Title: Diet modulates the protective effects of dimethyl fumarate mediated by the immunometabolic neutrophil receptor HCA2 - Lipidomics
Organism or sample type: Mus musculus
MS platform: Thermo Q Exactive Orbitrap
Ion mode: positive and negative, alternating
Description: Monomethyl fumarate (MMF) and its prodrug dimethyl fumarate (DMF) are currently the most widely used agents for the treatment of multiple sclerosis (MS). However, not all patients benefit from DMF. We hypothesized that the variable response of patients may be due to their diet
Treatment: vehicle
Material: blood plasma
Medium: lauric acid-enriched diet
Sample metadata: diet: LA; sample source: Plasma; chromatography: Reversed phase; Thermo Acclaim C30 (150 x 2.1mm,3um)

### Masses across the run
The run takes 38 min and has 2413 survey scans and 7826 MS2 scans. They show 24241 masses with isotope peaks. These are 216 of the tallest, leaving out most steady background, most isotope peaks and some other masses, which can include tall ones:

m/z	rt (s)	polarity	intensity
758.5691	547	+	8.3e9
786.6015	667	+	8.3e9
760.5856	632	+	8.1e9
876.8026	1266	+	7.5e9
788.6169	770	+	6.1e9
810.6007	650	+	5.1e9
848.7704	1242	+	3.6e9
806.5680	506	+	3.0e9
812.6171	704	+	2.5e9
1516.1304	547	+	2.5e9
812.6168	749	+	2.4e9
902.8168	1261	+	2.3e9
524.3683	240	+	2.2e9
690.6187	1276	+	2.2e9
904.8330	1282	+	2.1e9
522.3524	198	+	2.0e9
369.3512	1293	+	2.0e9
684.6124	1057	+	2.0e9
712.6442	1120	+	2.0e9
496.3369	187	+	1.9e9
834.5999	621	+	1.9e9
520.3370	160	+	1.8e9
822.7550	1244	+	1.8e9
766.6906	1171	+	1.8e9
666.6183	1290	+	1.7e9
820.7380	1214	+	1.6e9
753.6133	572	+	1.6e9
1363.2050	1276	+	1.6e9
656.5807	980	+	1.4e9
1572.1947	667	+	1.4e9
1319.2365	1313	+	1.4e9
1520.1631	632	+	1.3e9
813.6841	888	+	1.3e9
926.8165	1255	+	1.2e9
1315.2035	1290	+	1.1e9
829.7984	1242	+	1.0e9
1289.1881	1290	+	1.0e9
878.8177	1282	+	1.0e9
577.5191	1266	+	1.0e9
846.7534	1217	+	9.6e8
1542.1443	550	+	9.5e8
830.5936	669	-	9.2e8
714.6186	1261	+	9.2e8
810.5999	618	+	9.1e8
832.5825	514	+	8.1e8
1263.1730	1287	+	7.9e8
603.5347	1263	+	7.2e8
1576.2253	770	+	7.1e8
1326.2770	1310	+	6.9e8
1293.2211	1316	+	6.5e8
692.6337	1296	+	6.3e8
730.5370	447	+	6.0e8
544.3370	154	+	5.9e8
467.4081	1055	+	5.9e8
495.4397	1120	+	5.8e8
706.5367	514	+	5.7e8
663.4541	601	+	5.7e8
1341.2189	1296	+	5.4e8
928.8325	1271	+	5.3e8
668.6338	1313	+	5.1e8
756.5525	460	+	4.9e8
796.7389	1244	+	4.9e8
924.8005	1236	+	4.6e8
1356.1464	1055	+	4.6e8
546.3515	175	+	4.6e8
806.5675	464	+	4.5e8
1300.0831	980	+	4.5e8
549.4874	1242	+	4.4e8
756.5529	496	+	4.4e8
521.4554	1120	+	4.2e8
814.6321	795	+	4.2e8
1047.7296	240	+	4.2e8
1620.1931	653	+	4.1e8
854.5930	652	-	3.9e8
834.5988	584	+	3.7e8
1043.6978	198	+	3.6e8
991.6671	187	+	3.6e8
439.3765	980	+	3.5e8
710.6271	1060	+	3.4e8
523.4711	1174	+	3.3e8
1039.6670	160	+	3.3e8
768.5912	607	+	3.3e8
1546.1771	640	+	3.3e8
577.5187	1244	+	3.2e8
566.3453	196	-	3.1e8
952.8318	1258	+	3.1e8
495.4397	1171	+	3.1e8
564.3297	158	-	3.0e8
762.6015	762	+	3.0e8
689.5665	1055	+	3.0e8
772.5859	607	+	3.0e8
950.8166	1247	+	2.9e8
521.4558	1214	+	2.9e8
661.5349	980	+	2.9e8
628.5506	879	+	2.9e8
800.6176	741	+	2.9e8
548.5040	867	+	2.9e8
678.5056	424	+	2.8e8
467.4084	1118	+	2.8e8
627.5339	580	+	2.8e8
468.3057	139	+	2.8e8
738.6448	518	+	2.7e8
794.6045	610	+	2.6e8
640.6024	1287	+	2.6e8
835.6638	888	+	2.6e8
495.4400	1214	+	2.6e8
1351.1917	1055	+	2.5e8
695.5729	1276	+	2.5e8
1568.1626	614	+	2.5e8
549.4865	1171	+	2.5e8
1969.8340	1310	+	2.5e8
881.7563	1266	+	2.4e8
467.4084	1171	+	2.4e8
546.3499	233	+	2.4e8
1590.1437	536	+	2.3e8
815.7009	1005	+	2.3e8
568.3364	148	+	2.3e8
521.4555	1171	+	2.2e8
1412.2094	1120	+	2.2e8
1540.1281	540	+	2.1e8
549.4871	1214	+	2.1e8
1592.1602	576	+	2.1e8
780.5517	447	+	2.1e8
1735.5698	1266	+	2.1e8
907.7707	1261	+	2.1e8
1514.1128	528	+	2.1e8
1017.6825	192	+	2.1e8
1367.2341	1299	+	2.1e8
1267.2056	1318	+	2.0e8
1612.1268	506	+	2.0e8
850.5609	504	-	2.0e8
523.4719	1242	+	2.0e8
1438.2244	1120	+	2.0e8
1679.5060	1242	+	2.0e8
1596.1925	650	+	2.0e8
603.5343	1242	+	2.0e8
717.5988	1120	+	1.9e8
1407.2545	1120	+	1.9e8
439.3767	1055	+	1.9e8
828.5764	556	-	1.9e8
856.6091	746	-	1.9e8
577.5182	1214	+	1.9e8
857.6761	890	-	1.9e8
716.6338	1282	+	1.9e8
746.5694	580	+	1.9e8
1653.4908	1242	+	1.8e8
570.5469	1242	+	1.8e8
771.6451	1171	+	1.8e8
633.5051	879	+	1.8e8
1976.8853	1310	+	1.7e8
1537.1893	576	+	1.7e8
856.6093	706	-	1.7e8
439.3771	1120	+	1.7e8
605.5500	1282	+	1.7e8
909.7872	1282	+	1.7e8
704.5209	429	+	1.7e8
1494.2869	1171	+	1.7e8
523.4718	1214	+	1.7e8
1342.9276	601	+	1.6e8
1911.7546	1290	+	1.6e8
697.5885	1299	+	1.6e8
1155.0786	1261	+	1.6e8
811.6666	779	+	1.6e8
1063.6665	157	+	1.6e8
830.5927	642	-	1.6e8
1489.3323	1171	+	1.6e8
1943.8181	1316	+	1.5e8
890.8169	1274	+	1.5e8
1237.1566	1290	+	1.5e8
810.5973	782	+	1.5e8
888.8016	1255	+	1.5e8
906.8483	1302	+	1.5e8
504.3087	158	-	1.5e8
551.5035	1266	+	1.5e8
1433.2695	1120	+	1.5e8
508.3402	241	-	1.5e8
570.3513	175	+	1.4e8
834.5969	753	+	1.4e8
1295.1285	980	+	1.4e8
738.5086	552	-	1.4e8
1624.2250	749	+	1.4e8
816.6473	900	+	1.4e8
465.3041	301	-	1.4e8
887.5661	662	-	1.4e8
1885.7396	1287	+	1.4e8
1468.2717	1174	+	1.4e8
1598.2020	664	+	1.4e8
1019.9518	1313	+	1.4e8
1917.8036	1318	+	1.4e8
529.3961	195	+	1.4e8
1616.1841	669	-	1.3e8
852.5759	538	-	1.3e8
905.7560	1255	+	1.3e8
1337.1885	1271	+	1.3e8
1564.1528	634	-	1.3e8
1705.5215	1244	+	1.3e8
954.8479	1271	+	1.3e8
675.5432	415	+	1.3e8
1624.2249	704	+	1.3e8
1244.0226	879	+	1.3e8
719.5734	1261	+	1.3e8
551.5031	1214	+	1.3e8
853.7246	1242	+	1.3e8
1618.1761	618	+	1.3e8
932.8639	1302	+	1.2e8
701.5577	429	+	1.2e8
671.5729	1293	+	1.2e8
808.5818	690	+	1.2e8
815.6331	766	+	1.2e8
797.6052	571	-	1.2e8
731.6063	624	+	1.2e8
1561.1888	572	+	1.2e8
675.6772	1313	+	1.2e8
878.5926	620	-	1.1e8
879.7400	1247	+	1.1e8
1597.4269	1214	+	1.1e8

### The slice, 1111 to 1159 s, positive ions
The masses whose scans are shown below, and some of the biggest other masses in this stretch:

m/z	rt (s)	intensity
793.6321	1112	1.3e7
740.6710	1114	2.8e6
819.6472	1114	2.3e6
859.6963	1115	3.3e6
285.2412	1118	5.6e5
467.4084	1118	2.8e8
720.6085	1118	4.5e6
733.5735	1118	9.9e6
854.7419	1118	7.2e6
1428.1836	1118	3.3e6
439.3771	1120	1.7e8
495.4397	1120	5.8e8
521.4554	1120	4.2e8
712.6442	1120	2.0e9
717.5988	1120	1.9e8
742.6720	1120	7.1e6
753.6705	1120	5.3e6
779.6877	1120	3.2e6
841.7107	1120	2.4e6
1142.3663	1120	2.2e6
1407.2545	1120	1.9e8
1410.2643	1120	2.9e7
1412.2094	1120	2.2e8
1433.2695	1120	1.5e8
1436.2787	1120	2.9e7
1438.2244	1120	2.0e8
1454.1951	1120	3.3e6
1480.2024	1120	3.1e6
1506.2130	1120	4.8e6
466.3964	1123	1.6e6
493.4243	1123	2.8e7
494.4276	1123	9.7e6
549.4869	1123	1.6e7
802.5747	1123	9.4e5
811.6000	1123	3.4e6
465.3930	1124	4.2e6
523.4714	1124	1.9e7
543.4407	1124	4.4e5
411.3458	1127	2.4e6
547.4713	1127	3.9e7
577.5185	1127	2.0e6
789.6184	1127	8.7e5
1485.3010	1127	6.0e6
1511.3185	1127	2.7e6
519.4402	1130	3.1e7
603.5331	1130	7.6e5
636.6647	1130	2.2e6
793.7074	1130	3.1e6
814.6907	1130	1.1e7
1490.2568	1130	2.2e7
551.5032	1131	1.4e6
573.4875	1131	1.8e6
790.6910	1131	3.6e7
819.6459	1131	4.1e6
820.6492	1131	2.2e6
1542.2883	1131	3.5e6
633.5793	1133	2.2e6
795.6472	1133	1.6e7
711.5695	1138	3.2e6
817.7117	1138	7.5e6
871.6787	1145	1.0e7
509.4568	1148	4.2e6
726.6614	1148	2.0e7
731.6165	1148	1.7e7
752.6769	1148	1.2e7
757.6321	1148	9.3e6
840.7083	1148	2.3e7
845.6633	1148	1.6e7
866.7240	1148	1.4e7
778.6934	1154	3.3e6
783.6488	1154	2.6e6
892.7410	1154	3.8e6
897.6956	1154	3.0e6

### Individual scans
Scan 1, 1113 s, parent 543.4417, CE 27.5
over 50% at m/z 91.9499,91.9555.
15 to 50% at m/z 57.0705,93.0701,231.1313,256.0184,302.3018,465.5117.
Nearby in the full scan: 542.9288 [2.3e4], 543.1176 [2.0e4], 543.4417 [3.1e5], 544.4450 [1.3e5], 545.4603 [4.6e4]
Ion formula C33H60NaO4+; adduct and structure open. Another ion of the same compound would help confirm this. Some main peaks are unassigned, so the spectrum may be mixed.

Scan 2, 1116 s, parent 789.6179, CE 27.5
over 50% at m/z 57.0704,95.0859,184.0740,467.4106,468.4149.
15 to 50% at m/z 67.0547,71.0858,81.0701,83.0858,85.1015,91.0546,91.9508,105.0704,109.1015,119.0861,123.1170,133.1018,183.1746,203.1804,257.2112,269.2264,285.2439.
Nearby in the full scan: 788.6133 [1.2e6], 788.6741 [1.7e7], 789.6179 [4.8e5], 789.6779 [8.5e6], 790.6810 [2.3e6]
A weak lead: PC 36:1, C44H86NO8P, [M+H]+. What was isolated is the M+1 isotope of that ion. The spectrum may be mixed.

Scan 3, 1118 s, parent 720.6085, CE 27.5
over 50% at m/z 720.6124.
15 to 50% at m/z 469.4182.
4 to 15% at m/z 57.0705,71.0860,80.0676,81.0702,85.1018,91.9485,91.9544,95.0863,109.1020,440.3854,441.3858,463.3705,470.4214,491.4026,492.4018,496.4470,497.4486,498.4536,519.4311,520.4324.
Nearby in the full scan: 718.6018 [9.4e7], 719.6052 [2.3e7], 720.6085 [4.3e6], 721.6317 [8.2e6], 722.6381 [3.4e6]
Low-mass fragments fit 109.1020 C8H13+, 95.0863 C7H11+, 85.1018 C6H13+, 81.0702 C6H9+, 71.0860 C5H11+, 57.0705 C4H9+.

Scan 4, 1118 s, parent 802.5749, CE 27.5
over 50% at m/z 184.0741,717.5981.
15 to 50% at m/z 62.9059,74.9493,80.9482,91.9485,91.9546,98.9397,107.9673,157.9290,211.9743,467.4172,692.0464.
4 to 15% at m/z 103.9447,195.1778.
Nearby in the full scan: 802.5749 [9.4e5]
Precursor ion composition C47H81NO7P+; no structure assigned.
Peak assignments: m/z 184.0741 C5H15NO4P+

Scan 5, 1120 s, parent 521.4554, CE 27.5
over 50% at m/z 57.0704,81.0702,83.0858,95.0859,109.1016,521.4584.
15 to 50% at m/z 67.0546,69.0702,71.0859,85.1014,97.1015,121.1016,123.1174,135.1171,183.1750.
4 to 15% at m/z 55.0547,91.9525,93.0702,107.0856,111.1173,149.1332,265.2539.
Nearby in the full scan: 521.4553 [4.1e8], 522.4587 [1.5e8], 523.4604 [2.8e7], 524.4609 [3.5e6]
Likely formula C33H62O5 ([M+H-H2O]+, ion C33H61O4+).
Peak assignments: m/z 55.0547 C4H7+; m/z 57.0704 C4H9+; m/z 67.0546 C5H7+; m/z 69.0702 C5H9+; m/z 71.0859 C5H11+; m/z 81.0702 C6H9+; m/z 83.0858 C6H11+; m/z 85.1014 C6H13+; m/z 93.0702 C7H9+; m/z 95.0859 C7H11+; m/z 97.1015 C7H13+; m/z 107.0856 C8H11+; m/z 109.1016 C8H13+; m/z 111.1173 C8H15+; m/z 121.1016 C9H13+; m/z 123.1174 C9H15+; m/z 135.1171 C10H15+; m/z 149.1332 C11H17+; m/z 183.1750 C12H23O+; m/z 265.2539 C18H33O+; m/z 521.4584 C33H61O4+ (precursor)

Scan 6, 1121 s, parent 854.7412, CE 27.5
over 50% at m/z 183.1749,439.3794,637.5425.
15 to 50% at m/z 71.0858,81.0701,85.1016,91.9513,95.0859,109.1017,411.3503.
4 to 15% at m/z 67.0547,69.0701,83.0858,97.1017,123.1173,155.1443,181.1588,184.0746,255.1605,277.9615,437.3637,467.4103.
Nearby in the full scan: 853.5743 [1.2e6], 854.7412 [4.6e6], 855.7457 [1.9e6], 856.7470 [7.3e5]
Likely formula C51H96O8 ([M+NH4]+, ion C51H100NO8+).
Peak assignments: m/z 67.0547 C5H7+; m/z 69.0701 C5H9+; m/z 71.0858 C5H11+; m/z 81.0701 C6H9+; m/z 83.0858 C6H11+; m/z 85.1016 C6H13+; m/z 95.0859 C7H11+; m/z 97.1017 C7H13+; m/z 109.1017 C8H13+; m/z 123.1173 C9H15+; m/z 155.1443 C10H19O+; m/z 181.1588 C12H21O+; m/z 183.1749 C12H23O+; m/z 255.1605 C14H23O4+; m/z 411.3503 C25H47O4+; m/z 437.3637 C27H49O4+; m/z 439.3794 C27H51O4+; m/z 467.4103 C29H55O4+; m/z 637.5425 C39H73O6+

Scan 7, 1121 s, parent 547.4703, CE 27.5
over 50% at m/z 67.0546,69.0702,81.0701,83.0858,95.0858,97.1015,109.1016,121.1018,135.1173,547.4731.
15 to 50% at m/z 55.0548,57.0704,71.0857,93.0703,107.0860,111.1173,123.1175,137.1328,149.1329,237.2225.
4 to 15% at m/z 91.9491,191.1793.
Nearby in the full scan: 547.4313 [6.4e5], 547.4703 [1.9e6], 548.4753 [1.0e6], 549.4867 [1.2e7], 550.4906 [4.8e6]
Ion formula C35H63O4+; adduct and structure open.
Peak assignments: m/z 55.0548 C4H7+; m/z 57.0704 C4H9+; m/z 67.0546 C5H7+; m/z 69.0702 C5H9+; m/z 71.0857 C5H11+; m/z 81.0701 C6H9+; m/z 83.0858 C6H11+; m/z 93.0703 C7H9+; m/z 95.0858 C7H11+; m/z 97.1015 C7H13+; m/z 107.0860 C8H11+; m/z 109.1016 C8H13+; m/z 111.1173 C8H15+; m/z 121.1018 C9H13+; m/z 123.1175 C9H15+; m/z 135.1173 C10H15+; m/z 137.1328 C10H17+; m/z 149.1329 C11H17+; m/z 191.1793 C14H23+; m/z 237.2225 C16H29O+; m/z 547.4731 C35H63O4+ (precursor)

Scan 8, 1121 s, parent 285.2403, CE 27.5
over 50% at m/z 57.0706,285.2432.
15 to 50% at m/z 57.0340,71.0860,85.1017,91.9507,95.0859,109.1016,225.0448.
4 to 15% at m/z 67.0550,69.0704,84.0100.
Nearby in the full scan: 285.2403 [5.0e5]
A weak lead: MG 14:0, C17H34O4, [M+H-H2O]+.
Peak assignments: m/z 57.0340 C3H5O+; m/z 57.0706 C4H9+; m/z 67.0550 C5H7+; m/z 69.0704 C5H9+; m/z 71.0860 C5H11+; m/z 85.1017 C6H13+; m/z 95.0859 C7H11+ loss of C10H22O3; m/z 109.1016 C8H13+ loss of C9H20O3; m/z 285.2432 C17H33O3+ (precursor)

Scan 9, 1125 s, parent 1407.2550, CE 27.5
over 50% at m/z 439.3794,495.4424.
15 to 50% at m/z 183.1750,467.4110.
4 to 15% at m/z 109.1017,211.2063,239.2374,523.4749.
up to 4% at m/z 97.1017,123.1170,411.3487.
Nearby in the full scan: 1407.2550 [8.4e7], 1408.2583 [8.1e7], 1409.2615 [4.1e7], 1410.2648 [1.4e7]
Best ion formula, uncertain: C86H168NO12+.
Peak assignments: m/z 109.1017 C8H13+; m/z 183.1750 C12H23O+; m/z 211.2063 C14H27O+; m/z 239.2374 C16H31O+; m/z 439.3794 C27H51O4+; m/z 467.4110 C29H55O4+; m/z 495.4424 C31H59O4+

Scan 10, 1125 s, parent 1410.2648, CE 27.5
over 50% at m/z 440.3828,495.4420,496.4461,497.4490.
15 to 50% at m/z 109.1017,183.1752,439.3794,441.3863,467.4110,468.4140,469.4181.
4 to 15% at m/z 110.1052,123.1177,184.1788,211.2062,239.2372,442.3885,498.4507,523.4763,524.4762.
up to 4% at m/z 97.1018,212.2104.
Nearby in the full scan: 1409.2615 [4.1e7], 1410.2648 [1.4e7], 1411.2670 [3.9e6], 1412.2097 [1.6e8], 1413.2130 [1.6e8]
Low-mass fragments fit 123.1177 C9H15+, 109.1017 C8H13+.

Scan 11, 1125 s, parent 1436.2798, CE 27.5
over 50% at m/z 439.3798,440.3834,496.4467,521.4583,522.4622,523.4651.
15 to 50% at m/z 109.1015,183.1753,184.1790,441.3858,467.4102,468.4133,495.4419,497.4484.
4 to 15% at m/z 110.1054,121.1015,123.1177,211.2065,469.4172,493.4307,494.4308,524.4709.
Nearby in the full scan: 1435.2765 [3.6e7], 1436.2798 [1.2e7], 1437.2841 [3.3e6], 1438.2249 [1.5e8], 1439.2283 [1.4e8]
Low-mass fragments fit 123.1177 C9H15+, 121.1015 C9H13+, 109.1015 C8H13+.

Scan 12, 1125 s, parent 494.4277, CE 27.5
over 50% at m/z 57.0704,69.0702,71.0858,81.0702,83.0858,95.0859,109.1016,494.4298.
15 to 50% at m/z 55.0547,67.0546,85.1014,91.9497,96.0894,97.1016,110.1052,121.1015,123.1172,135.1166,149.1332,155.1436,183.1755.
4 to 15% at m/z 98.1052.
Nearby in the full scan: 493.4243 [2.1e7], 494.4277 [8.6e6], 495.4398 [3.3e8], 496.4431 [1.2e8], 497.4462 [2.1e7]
Best ion formula, uncertain: C31H57O4+.

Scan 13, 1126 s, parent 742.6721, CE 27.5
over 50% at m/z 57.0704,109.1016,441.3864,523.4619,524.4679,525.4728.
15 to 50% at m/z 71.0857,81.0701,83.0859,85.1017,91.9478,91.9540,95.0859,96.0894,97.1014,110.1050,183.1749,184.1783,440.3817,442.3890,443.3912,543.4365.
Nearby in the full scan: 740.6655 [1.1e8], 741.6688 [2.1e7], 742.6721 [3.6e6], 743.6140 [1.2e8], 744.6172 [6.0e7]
Low-mass fragments fit 109.1016 C8H13+, 97.1014 C7H13+, 95.0859 C7H11+, 85.1017 C6H13+, 83.0859 C6H11+, 81.0701 C6H9+, 71.0857 C5H11+, 57.0704 C4H9+. Tentative formulas, best first: C48H88NO4+ 0.43.

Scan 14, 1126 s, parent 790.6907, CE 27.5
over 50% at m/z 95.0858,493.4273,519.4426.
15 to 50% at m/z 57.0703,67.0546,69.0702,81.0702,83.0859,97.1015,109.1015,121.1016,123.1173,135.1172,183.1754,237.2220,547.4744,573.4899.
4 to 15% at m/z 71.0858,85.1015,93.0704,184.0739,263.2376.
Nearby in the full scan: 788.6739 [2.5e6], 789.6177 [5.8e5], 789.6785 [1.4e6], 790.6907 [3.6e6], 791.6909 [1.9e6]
Level 3: TG 46:3 | C49H88O6 | [M+NH4]+.
Peak assignments: m/z 57.0703 C4H9+; m/z 67.0546 C5H7+; m/z 69.0702 C5H9+; m/z 71.0858 C5H11+; m/z 81.0702 C6H9+; m/z 83.0859 C6H11+; m/z 85.1015 C6H13+; m/z 93.0704 C7H9+; m/z 95.0858 C7H11+; m/z 97.1015 C7H13+; m/z 109.1015 C8H13+; m/z 121.1016 C9H13+; m/z 123.1173 C9H15+; m/z 135.1172 C10H15+; m/z 183.1754 C12H23O+; m/z 237.2220 C16H29O+; m/z 263.2376 C18H31O+; m/z 493.4273 C31H57O4+; m/z 519.4426 C33H59O4+; m/z 547.4744 C35H63O4+; m/z 573.4899 C37H65O4+

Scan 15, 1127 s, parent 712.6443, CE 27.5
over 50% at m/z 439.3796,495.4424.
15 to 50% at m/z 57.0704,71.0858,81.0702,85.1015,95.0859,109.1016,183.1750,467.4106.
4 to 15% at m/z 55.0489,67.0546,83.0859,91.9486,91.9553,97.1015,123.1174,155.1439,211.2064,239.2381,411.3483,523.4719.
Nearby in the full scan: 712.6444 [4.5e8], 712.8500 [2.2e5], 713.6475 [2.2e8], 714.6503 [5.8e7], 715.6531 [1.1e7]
triacylglycerol; TG 40:0; C43H82O6; [M+NH4]+.
Peak assignments: m/z 57.0704 C4H9+; m/z 67.0546 C5H7+; m/z 71.0858 C5H11+; m/z 81.0702 C6H9+; m/z 83.0859 C6H11+; m/z 85.1015 C6H13+; m/z 95.0859 C7H11+; m/z 97.1015 C7H13+; m/z 109.1016 C8H13+; m/z 123.1174 C9H15+; m/z 155.1439 C10H19O+; m/z 183.1750 C12H23O+; m/z 211.2064 C14H27O+; m/z 239.2381 C16H31O+; m/z 411.3483 C25H47O4+; m/z 439.3796 C27H51O4+; m/z 467.4106 C29H55O4+; m/z 495.4424 C31H59O4+; m/z 523.4719 C33H63O4+ loss of C10H23NO2

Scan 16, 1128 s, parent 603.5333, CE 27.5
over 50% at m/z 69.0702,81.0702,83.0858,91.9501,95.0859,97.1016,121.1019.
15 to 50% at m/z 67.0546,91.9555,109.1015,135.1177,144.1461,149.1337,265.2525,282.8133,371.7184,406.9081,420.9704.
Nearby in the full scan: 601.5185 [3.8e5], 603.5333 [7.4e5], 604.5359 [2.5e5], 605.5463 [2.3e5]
Best ion formula, uncertain: C39H71O4+.
Peak assignments: m/z 67.0546 C5H7+; m/z 69.0702 C5H9+; m/z 81.0702 C6H9+; m/z 83.0858 C6H11+; m/z 95.0859 C7H11+; m/z 97.1016 C7H13+; m/z 109.1015 C8H13+; m/z 121.1019 C9H13+; m/z 135.1177 C10H15+; m/z 149.1337 C11H17+; m/z 265.2525 C18H33O+

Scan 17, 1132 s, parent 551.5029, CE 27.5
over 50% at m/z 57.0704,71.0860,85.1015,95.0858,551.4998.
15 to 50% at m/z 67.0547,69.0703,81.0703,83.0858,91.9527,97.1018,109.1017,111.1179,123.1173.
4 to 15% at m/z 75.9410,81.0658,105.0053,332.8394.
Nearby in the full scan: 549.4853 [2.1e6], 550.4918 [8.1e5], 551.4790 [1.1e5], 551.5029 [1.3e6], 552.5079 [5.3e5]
Best ion formula, uncertain: C35H67O4+.
Peak assignments: m/z 57.0704 C4H9+; m/z 67.0547 C5H7+; m/z 69.0703 C5H9+; m/z 71.0860 C5H11+; m/z 81.0703 C6H9+; m/z 83.0858 C6H11+; m/z 85.1015 C6H13+; m/z 95.0858 C7H11+; m/z 97.1018 C7H13+; m/z 109.1017 C8H13+; m/z 111.1179 C8H15+; m/z 123.1173 C9H15+; m/z 551.4998 C35H67O4+ (precursor)

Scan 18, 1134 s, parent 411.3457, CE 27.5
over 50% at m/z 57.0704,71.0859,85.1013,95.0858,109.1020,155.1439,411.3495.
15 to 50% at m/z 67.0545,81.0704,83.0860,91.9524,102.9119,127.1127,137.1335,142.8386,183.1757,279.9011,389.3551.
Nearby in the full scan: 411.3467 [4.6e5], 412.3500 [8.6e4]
Best ion formula, uncertain: C25H47O4+.
Peak assignments: m/z 57.0704 C4H9+; m/z 67.0545 C5H7+; m/z 71.0859 C5H11+; m/z 81.0704 C6H9+; m/z 83.0860 C6H11+; m/z 85.1013 C6H13+; m/z 95.0858 C7H11+; m/z 109.1020 C8H13+; m/z 127.1127 C8H15O+; m/z 137.1335 C10H17+; m/z 155.1439 C10H19O+; m/z 183.1757 C12H23O+; m/z 411.3495 C25H47O4+ (precursor)

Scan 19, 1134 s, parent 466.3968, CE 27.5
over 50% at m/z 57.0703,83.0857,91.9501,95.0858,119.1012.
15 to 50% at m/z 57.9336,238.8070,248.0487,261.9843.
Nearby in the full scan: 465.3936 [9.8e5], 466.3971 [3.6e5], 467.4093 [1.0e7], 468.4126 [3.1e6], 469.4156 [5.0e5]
Best ion formula, uncertain: C29H53O4+. What was isolated is the M+1 isotope of that ion.

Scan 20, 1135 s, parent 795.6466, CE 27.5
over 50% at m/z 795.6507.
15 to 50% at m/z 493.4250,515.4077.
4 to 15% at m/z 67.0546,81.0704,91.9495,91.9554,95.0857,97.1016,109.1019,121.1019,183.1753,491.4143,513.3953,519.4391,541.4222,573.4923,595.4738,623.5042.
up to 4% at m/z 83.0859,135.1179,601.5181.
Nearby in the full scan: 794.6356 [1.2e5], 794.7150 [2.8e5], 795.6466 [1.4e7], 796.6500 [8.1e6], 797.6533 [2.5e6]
Appears at about the same time as scan 14, and together they fit one molecule, C49H88O6, as [M+NH4]+ there and [M+Na]+ here. So this ion is probably C49H88NaO6+.
Peak assignments: m/z 67.0546 C5H7+; m/z 81.0704 C6H9+; m/z 83.0859 C6H11+; m/z 95.0857 C7H11+; m/z 97.1016 C7H13+; m/z 109.1019 C8H13+; m/z 121.1019 C9H13+; m/z 135.1179 C10H15+; m/z 183.1753 C12H23O+; m/z 491.4143 C31H55O4+; m/z 573.4923 C37H65O4+; m/z 595.4738 C37H64NaO4+; m/z 623.5042 C39H68NaO4+ loss of C10H20O2; m/z 795.6507 C49H88NaO6+ (precursor)

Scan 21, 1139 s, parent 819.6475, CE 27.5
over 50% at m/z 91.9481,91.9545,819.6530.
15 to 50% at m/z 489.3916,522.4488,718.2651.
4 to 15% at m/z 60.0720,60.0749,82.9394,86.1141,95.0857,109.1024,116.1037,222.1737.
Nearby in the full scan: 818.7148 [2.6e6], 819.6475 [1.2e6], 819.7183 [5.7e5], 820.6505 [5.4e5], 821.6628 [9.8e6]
Ion formula C51H88NaO6+; adduct and structure open. Another ion of the same compound would help confirm this. Some main peaks are unassigned, so the spectrum may be mixed.

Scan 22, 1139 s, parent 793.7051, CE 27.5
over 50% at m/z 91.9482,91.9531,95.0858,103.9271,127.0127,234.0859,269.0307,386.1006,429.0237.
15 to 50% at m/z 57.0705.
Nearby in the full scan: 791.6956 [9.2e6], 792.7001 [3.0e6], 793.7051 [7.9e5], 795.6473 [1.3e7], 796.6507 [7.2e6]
Best ion formula, uncertain: C48H93N2O6+. Another ion of the same compound would help confirm this.

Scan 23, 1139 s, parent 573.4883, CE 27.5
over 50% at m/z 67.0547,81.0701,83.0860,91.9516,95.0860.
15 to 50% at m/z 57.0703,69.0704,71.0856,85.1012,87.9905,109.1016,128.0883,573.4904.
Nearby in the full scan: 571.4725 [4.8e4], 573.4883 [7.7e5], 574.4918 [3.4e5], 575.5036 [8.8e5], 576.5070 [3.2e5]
Best ion formula, uncertain: C35H66NaO4+. Another ion of the same compound would help confirm this.
Peak assignments: m/z 57.0703 C4H9+; m/z 67.0547 C5H7+; m/z 69.0704 C5H9+; m/z 71.0856 C5H11+; m/z 81.0701 C6H9+; m/z 83.0860 C6H11+; m/z 85.1012 C6H13+; m/z 95.0860 C7H11+; m/z 109.1016 C8H13+; m/z 573.4904 C35H66NaO4+ (precursor)

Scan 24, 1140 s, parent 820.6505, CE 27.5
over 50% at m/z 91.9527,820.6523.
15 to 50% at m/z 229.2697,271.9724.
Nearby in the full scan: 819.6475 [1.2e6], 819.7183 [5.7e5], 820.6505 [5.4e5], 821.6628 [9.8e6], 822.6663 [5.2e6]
Best ion formula, uncertain: C47H92NNaO6P+. Another ion of the same compound would help confirm this. Some main peaks are unassigned, so the spectrum may be mixed.

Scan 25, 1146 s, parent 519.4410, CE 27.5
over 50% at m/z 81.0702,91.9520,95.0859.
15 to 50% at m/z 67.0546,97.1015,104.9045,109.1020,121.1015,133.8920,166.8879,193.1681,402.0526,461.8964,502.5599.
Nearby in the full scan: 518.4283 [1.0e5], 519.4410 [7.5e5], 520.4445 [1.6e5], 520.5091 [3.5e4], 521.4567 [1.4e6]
Best ion formula, uncertain: C33H59O4+. A better scan would help confirm this.
Peak assignments: m/z 67.0546 C5H7+; m/z 81.0702 C6H9+; m/z 95.0859 C7H11+; m/z 97.1015 C7H13+; m/z 109.1020 C8H13+; m/z 121.1015 C9H13+

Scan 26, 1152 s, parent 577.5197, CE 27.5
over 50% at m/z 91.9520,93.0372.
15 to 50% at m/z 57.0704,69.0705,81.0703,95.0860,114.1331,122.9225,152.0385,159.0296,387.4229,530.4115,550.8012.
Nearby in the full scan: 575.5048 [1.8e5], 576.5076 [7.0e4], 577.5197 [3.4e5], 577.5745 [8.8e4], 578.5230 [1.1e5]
Ion formula C37H69O4+; adduct and structure open. A better scan would help confirm this. Some main peaks are unassigned, so the spectrum may be mixed.

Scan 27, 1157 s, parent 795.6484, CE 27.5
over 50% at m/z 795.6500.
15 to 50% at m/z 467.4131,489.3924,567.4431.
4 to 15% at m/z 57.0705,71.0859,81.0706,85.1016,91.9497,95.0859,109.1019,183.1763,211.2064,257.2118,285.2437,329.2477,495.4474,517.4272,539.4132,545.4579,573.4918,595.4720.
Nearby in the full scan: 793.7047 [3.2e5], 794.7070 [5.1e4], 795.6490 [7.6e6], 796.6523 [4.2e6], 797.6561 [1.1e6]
This mass peaks at the same time as that of scan 14, and together they fit one molecule, C49H88O6, as [M+NH4]+ there and [M+Na]+ here. From this scan alone: Best ion formula, uncertain: C51H87O6+.
Peak assignments: m/z 57.0705 C4H9+; m/z 71.0859 C5H11+; m/z 81.0706 C6H9+; m/z 85.1016 C6H13+; m/z 95.0859 C7H11+; m/z 109.1019 C8H13+; m/z 183.1763 C12H23O+; m/z 211.2064 C14H27O+; m/z 257.2118 C15H29O3+; m/z 285.2437 C17H33O3+; m/z 329.2477 C22H33O2+; m/z 467.4131 C29H55O4+; m/z 489.3924 C31H53O4+; m/z 517.4272 C33H57O4+; m/z 539.4132 C35H55O4+; m/z 545.4579 C35H61O4+; m/z 567.4431 C37H59O4+; m/z 573.4918 C37H65O4+; m/z 595.4720 C39H63O4+; m/z 795.6500 C51H87O6+ (precursor)

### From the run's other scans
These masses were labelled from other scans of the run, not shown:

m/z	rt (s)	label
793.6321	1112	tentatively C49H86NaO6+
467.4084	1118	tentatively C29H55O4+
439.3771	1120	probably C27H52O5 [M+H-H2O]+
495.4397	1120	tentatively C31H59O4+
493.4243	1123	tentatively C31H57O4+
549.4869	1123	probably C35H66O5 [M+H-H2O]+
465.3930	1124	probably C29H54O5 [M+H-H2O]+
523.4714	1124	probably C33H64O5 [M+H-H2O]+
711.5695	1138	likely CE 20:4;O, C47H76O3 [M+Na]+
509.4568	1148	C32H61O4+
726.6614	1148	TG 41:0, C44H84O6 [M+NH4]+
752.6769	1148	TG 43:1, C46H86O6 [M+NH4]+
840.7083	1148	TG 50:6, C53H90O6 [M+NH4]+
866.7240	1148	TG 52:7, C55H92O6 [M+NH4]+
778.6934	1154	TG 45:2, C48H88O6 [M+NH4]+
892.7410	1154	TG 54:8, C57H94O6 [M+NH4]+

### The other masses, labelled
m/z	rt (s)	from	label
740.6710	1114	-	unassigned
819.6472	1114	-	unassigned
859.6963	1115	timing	probably [M+Na]+ of the molecule that gives 854.7419 (C51H96O8)
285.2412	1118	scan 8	tentatively MG 14:0, C17H34O4 [M+H-H2O]+
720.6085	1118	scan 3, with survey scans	probably an isotope peak of 717.5988
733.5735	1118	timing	probably [M+K]+ of the molecule that gives 712.6442 (TG 40:0)
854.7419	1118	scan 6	probably C51H96O8 [M+NH4]+
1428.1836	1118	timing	probably [2M+K]+ of the molecule that gives 712.6442 (TG 40:0)
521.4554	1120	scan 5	probably C33H62O5 [M+H-H2O]+
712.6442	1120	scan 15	TG 40:0, C43H82O6 [M+NH4]+
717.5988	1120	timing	probably [M+Na]+ of the molecule that gives 712.6442 (TG 40:0)
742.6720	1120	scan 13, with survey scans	probably an isotope peak of 738.6591
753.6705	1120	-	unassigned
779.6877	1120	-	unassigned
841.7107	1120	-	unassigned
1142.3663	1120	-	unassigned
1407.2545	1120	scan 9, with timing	probably [2M+NH4]+ of the molecule that gives 712.6442 (TG 40:0)
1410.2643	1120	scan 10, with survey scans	probably an isotope peak of 1407.2545
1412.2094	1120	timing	probably [2M+Na]+ of the molecule that gives 712.6442 (TG 40:0)
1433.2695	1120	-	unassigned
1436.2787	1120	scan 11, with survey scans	probably an isotope peak of 1433.2695
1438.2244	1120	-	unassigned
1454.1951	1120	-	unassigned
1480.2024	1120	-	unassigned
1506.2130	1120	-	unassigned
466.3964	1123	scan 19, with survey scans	probably an isotope peak of 465.3930
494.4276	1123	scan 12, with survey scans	probably an isotope peak of 493.4243
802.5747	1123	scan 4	C47H81NO7P+
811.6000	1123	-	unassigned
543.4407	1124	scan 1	probably C33H60NaO4+ (the spectrum may be mixed)
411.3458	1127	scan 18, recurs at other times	tentatively C25H47O4+ (perhaps background, or a peak's tail)
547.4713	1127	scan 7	C35H63O4+
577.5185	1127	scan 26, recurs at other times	probably C37H69O4+ (the spectrum may be mixed) (perhaps background, or a peak's tail)
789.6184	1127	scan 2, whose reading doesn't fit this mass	unassigned
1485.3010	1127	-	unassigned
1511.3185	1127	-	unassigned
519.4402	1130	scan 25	tentatively C33H59O4+
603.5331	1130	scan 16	tentatively C39H71O4+
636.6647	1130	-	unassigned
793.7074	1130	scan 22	tentatively C48H93N2O6+
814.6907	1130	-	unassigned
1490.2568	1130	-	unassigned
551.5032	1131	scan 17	tentatively C35H67O4+
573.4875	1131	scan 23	tentatively C35H66NaO4+
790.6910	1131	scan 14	TG 46:3, C49H88O6 [M+NH4]+
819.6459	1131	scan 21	probably C51H88NaO6+ (the spectrum may be mixed)
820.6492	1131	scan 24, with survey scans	probably an isotope peak of 819.6459, and not the ion that its scan alone suggests
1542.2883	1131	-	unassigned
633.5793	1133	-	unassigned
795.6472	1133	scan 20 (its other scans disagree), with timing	probably [M+Na]+ of the molecule that gives 790.6910 (TG 46:3)
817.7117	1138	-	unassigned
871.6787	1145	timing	probably [M+Na]+ of the molecule that gives 866.7240 (TG 52:7)
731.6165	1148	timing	probably [M+Na]+ of the molecule that gives 726.6614 (TG 41:0)
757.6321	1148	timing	probably [M+Na]+ of the molecule that gives 752.6769 (TG 43:1)
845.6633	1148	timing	probably [M+Na]+ of the molecule that gives 840.7083 (TG 50:6)
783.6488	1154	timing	probably [M+Na]+ of the molecule that gives 778.6934 (TG 45:2)
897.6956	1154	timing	probably [M+Na]+ of the molecule that gives 892.7410 (TG 54:8)

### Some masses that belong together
- At 1118 s, 2 masses probably come from one molecule, C51H96O8: 854.7419 [M+NH4]+ and 859.6963 [M+Na]+.
- At 1120 s, 6 masses probably come from one molecule, TG 40:0 (C43H82O6): 712.6442 [M+NH4]+, 717.5988 [M+Na]+, 733.5735 [M+K]+, 1412.2094 [2M+Na]+, 1407.2545 [2M+NH4]+ and 1428.1836 [2M+K]+.
- At 1131 s, 2 masses probably come from one molecule, TG 46:3 (C49H88O6): 790.6910 [M+NH4]+ and 795.6472 [M+Na]+.
- At 1148 s, 2 masses probably come from one molecule, TG 50:6 (C53H90O6): 840.7083 [M+NH4]+ and 845.6633 [M+Na]+.
- At 1148 s, 2 masses probably come from one molecule, TG 41:0 (C44H84O6): 726.6614 [M+NH4]+ and 731.6165 [M+Na]+.
- At 1148 s, 2 masses probably come from one molecule, TG 52:7 (C55H92O6): 866.7240 [M+NH4]+ and 871.6787 [M+Na]+.
- At 1148 s, 2 masses probably come from one molecule, TG 43:1 (C46H86O6): 752.6769 [M+NH4]+ and 757.6321 [M+Na]+.
- At 1154 s, 2 masses probably come from one molecule, TG 54:8 (C57H94O6): 892.7410 [M+NH4]+ and 897.6956 [M+Na]+.
- At 1154 s, 2 masses probably come from one molecule, TG 45:2 (C48H88O6): 778.6934 [M+NH4]+ and 783.6488 [M+Na]+.